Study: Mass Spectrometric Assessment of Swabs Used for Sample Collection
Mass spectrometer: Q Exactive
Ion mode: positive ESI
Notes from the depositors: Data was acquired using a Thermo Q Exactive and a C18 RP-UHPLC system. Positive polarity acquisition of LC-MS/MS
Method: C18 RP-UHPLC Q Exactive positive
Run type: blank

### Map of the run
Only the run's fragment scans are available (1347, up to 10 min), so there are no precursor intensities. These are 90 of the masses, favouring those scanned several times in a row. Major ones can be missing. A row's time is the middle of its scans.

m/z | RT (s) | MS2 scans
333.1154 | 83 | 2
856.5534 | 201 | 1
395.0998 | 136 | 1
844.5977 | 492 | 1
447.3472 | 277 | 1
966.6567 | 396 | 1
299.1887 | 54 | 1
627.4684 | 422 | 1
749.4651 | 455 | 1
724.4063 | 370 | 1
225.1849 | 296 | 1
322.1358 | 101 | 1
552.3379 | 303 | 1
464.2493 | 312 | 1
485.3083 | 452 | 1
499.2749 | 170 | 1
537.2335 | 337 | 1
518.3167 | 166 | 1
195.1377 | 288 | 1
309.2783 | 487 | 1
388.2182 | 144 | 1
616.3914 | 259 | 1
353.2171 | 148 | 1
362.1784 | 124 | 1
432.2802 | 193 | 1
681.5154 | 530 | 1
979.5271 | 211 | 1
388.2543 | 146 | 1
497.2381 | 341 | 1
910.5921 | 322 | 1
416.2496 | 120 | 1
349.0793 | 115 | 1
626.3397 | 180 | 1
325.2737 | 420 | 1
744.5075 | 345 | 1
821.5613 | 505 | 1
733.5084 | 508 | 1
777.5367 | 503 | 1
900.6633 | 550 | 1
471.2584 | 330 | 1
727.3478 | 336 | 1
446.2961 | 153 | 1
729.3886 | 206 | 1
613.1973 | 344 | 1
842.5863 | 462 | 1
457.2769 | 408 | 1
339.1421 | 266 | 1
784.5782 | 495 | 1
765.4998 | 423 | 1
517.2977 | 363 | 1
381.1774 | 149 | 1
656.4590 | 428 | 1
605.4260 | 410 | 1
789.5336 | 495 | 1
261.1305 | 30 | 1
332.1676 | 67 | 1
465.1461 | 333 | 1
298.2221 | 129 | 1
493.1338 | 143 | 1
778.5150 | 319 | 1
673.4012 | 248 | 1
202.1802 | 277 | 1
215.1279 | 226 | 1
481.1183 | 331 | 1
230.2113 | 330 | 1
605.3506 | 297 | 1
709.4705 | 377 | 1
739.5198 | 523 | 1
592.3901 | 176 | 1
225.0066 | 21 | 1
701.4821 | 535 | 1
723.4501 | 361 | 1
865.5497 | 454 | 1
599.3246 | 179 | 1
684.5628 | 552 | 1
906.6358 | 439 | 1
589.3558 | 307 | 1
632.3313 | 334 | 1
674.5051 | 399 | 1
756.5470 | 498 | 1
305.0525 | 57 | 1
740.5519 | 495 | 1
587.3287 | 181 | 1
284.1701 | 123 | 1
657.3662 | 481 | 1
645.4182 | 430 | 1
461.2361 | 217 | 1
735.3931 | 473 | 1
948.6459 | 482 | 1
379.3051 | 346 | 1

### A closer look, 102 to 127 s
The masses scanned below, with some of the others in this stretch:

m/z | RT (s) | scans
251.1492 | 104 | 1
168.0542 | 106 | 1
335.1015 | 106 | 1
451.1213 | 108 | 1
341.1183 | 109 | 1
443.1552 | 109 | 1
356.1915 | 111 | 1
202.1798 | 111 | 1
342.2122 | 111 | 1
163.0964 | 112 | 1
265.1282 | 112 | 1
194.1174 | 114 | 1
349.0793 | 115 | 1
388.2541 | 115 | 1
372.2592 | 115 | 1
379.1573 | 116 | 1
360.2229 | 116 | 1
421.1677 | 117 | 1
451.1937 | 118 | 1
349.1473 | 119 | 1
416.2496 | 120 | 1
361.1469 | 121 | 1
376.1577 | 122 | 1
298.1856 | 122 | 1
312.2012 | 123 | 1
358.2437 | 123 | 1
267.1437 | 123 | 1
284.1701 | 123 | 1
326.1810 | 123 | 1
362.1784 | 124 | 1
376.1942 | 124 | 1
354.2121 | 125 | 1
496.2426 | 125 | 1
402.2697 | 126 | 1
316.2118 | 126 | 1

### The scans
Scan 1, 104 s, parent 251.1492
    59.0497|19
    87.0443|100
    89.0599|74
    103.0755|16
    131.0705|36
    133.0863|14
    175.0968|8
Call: C11H23O6+; most likely C11H22O6 as [M+H]+. No structure assigned.
Chance of each structure for C11H22O6 [M+H]+: methyl 3-[2-[2-(2-methoxyethoxy)ethoxy]ethoxy]propanoate, COCCOCCOCCOCCC(=O)OC 0.15; something else 0.85
Peak formulas, by exact mass: 59.0497 C3H7O+; 87.0443 C4H7O2+; 89.0599 C4H9O2+; 103.0755 C5H11O2+; 131.0705 C6H11O3+; 175.0968 C8H15O4+ (loss of C3H8O2)

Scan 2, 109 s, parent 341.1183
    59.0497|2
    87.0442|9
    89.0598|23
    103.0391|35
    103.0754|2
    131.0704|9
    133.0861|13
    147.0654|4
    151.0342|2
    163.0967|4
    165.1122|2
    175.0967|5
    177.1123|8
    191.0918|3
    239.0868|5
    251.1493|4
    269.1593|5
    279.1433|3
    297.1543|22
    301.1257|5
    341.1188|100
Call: Small ions: 163.0967 C7H15O4+, 147.0654 C6H11O4+, 131.0704 C6H11O3+, 103.0754 C5H11O2+, 103.0391 C4H7O3+, 89.0598 C4H9O2+, 87.0442 C4H7O2+. Commonly read as 89.0598 (polyethylene glycol unit), though other structures fit.

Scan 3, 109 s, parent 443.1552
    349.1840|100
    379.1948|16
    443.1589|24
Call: Ranked ion formulas (unconfirmed): C21H31O6S2+ 0.22.

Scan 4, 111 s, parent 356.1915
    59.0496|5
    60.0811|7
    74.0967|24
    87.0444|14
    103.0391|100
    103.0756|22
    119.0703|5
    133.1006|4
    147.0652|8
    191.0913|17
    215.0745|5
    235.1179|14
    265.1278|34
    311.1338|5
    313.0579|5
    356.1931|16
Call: The ion is C14H30NO9+.
Peak formulas, by exact mass: 59.0496 C3H7O+; 87.0444 C4H7O2+; 103.0391 C4H7O3+; 103.0756 C5H11O2+; 119.0703 C5H11O3+; 147.0652 C6H11O4+; 191.0913 C8H15O5+; 235.1179 C10H19O6+; 265.1278 C11H21O7+ (loss of C3H9NO2); 311.1338 C12H23O9+ (loss of C2H7N); 356.1931 C14H30NO9+ (precursor)

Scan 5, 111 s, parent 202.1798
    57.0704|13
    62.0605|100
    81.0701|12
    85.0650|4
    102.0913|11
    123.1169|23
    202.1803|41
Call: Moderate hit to 4-Hydroxy-1-(2-hydroxyethyl)-2,2,6,6-tetramethylpiperidine, CC1(C)CC(O)CC(C)(C)N1CCO; C11H23NO2 as [M+H]+. The formula is firmer than the structure.
Peak formulas, by exact mass: 57.0704 C4H9+; 62.0605 C2H8NO+; 81.0701 C6H9+; 85.0650 C5H9O+; 102.0913 C5H12NO+; 123.1169 C9H15+; 202.1803 C11H24NO2+ (precursor)

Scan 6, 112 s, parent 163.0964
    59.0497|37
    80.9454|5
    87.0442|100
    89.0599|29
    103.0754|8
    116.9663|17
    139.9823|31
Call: C7H15O4+; most likely C7H14O4 as [M+H]+. No structure assigned.
Peak formulas, by exact mass: 59.0497 C3H7O+; 87.0442 C4H7O2+ (loss of C3H8O2); 89.0599 C4H9O2+ (loss of C3H6O2); 103.0754 C5H11O2+ (loss of C2H4O2)

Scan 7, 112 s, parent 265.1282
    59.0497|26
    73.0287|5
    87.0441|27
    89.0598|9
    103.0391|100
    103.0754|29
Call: The ion is C11H21O7+.
Peak formulas, by exact mass: 59.0497 C3H7O+; 73.0287 C3H5O2+; 87.0441 C4H7O2+; 89.0598 C4H9O2+; 103.0391 C4H7O3+; 103.0754 C5H11O2+

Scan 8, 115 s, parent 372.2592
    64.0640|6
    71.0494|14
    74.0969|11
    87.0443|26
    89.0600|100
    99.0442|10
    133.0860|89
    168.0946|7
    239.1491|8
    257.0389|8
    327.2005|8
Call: C16H38NO8+; most likely C16H34O8 as [M+NH4]+. No structure assigned. Class: Organooxygen compounds.
Peak formulas, by exact mass: 71.0494 C4H7O+; 87.0443 C4H7O2+; 89.0600 C4H9O2+; 99.0442 C5H7O2+; 239.1491 C10H23O6+; 327.2005 C14H31O8+ (loss of C2H7N)

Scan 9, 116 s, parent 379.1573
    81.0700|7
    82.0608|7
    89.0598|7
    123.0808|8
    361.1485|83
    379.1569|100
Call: The ion is C14H28NaO10+. A better scan would help confirm this.
Peak formulas, by exact mass: 81.0700 C6H9+; 89.0598 C4H9O2+; 123.0808 C8H11O+; 361.1485 C14H26NaO9+ (loss of H2O); 379.1569 C14H28NaO10+ (precursor)

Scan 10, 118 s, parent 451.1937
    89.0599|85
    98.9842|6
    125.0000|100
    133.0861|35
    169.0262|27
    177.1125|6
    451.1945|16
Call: The ion is C16H36O12P+.
Peak formulas, by exact mass: 89.0599 C4H9O2+; 98.9842 H4O4P+; 125.0000 C2H6O4P+; 169.0262 C4H10O5P+; 451.1945 C16H36O12P+ (precursor)

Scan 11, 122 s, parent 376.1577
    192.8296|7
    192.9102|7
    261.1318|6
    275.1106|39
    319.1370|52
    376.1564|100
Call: Ranked ion formulas (unconfirmed): C20H26NO4S+ 0.73; C14H27NNaO9+ 0.20. If right, neutral C20H25NO4S, [M+H]+. If C20H26NO4S+: fragment formulas: 319.1370 C18H23O3S+, 275.1106 C16H19O2S+, 261.1318 C16H21OS+.

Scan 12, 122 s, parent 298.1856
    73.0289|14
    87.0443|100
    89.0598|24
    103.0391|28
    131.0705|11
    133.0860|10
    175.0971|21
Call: C12H28NO7+; most likely C12H24O7 as [M+NH4]+. No structure assigned.
Chance of each structure for C12H24O7 [M+NH4]+: O=CCOCCOCCOCCOCCOCCO 0.13; 1,4,7,10,13,16-hexaoxacyclooctadecan-2-ol, OC1COCCOCCOCCOCCOCCO1 0.06; something else 0.81
Peak formulas, by exact mass: 73.0289 C3H5O2+; 87.0443 C4H7O2+; 89.0598 C4H9O2+; 103.0391 C4H7O3+; 131.0705 C6H11O3+

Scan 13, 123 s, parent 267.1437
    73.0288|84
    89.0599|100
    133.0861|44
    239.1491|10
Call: The ion is C11H23O7+.
Peak formulas, by exact mass: 73.0288 C3H5O2+; 89.0599 C4H9O2+; 239.1491 C10H23O6+ (loss of CO)

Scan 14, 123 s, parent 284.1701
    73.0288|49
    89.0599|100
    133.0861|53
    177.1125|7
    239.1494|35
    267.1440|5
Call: C11H26NO7+; most likely C11H22O7 as [M+NH4]+. No structure assigned.
Chance of each structure for C11H22O7 [M+NH4]+: O=COCCOCCOCCOCCOCCO (in silico) 0.21; something else 0.79
Peak formulas, by exact mass: 73.0288 C3H5O2+; 89.0599 C4H9O2+; 239.1494 C10H23O6+ (loss of CH3NO); 267.1440 C11H23O7+ (loss of NH3)

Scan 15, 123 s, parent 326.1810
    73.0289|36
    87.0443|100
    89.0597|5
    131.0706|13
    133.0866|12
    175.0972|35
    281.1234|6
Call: C13H28NO8+; most likely C13H24O8 as [M+NH4]+. No structure assigned.
Chance of each structure for C13H24O8 [M+NH4]+: O=CCOCCOCCOCCOCCOCCOC=O (in silico) 0.12; CC(=O)OCCOCCOCCOCCOCCOC=O (in silico) 0.09; something else 0.79
Peak formulas, by exact mass: 73.0289 C3H5O2+; 87.0443 C4H7O2+; 89.0597 C4H9O2+; 131.0706 C6H11O3+; 175.0972 C8H15O4+; 281.1234 C11H21O8+ (loss of C2H7N)

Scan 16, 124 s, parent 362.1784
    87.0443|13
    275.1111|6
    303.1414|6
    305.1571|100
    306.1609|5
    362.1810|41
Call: C14H29NNaO8+; most likely C14H29NO8 as [M+Na]+. No structure assigned. Class: Carboxylic acids and derivatives. Another ion of the same compound would help confirm this.
Peak formulas, by exact mass: 87.0443 C4H7O2+; 275.1111 C10H20NaO7+ (loss of C4H9NO); 303.1414 C12H24NaO7+ (loss of C2H5NO); 305.1571 C12H26NaO7+ (loss of C2H3NO); 362.1810 C14H29NNaO8+ (precursor)

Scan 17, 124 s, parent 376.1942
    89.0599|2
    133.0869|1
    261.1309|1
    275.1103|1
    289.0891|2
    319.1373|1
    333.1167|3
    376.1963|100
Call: C15H31NNaO8+; most likely C15H31NO8 as [M+Na]+. No structure assigned. Another ion of the same compound would help confirm this.
Peak formulas, by exact mass: 89.0599 C4H9O2+; 261.1309 C10H22NaO6+; 275.1103 C10H20NaO7+; 289.0891 C10H18NaO8+ (loss of C5H13N); 319.1373 C12H24NaO8+ (loss of C3H7N); 376.1963 C15H31NNaO8+ (precursor)

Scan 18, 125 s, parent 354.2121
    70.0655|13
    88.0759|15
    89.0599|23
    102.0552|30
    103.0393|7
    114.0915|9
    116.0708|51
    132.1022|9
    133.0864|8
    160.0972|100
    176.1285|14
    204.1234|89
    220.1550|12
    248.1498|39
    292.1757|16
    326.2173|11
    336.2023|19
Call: Elutes with scan 17, and the two masses fit one molecule, C15H31NO8, as [M+Na]+ there and [M+H]+ here. The ion is then C15H32NO8+.
Peak formulas, by exact mass: 70.0655 C4H8N+; 88.0759 C4H10NO+; 89.0599 C4H9O2+; 102.0552 C4H8NO2+; 103.0393 C4H7O3+; 114.0915 C6H12NO+; 116.0708 C5H10NO2+; 132.1022 C6H14NO2+; 160.0972 C7H14NO3+; 176.1285 C8H18NO3+; 204.1234 C9H18NO4+; 220.1550 C10H22NO4+; 248.1498 C11H22NO5+; 292.1757 C13H26NO6+ (loss of C2H6O2); 326.2173 C14H32NO7+ (loss of CO); 336.2023 C15H30NO7+ (loss of H2O)

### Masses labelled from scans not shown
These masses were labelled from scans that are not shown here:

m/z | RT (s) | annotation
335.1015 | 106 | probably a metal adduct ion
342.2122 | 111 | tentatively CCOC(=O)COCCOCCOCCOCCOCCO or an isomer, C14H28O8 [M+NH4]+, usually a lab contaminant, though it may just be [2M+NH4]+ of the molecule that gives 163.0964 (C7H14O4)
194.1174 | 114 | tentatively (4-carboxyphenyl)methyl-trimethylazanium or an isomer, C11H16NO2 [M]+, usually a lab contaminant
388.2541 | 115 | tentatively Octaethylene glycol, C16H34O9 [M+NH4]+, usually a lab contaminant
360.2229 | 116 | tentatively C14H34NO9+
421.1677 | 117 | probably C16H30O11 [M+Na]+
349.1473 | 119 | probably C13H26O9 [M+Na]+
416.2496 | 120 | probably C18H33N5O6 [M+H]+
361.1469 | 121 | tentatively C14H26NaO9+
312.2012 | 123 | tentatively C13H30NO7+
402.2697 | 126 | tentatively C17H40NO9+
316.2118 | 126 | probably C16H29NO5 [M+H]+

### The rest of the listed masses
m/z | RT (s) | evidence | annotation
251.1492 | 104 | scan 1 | probably C11H22O6 [M+H]+
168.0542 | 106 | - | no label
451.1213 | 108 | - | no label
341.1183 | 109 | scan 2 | no label
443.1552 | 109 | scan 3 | no label
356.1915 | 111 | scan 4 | C14H30NO9+
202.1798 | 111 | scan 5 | tentatively 4-Hydroxy-1-(2-hydroxyethyl)-2,2,6,6-tetramethylpiperidine or an isomer, C11H23NO2 [M+H]+, usually a lab contaminant
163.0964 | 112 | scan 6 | probably C7H14O4 [M+H]+
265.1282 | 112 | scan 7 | C11H21O7+
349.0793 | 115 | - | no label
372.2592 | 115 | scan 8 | probably C16H34O8 [M+NH4]+
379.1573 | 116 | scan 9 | probably C14H28NaO10+
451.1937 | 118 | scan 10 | C16H36O12P+
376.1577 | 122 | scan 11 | no label
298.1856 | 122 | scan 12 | probably C12H24O7 [M+NH4]+
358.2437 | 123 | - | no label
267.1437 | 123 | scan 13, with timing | probably [M+H]+ of the molecule that gives 284.1701 (C11H22O7)
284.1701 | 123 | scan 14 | probably C11H22O7 [M+NH4]+
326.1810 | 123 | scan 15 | probably C13H24O8 [M+NH4]+
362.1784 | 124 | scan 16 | probably C14H29NO8 [M+Na]+
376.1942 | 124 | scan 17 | probably C15H31NO8 [M+Na]+
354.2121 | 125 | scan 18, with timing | probably [M+H]+ of the molecule that gives 376.1942 (C15H31NO8)
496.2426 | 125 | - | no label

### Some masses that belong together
- At 123 s, 2 masses probably come from one molecule, C11H22O7: 284.1701 [M+NH4]+ and 267.1437 [M+H]+.
- At 124 s, 2 masses probably come from one molecule, C15H31NO8: 376.1942 [M+Na]+ and 354.2121 [M+H]+.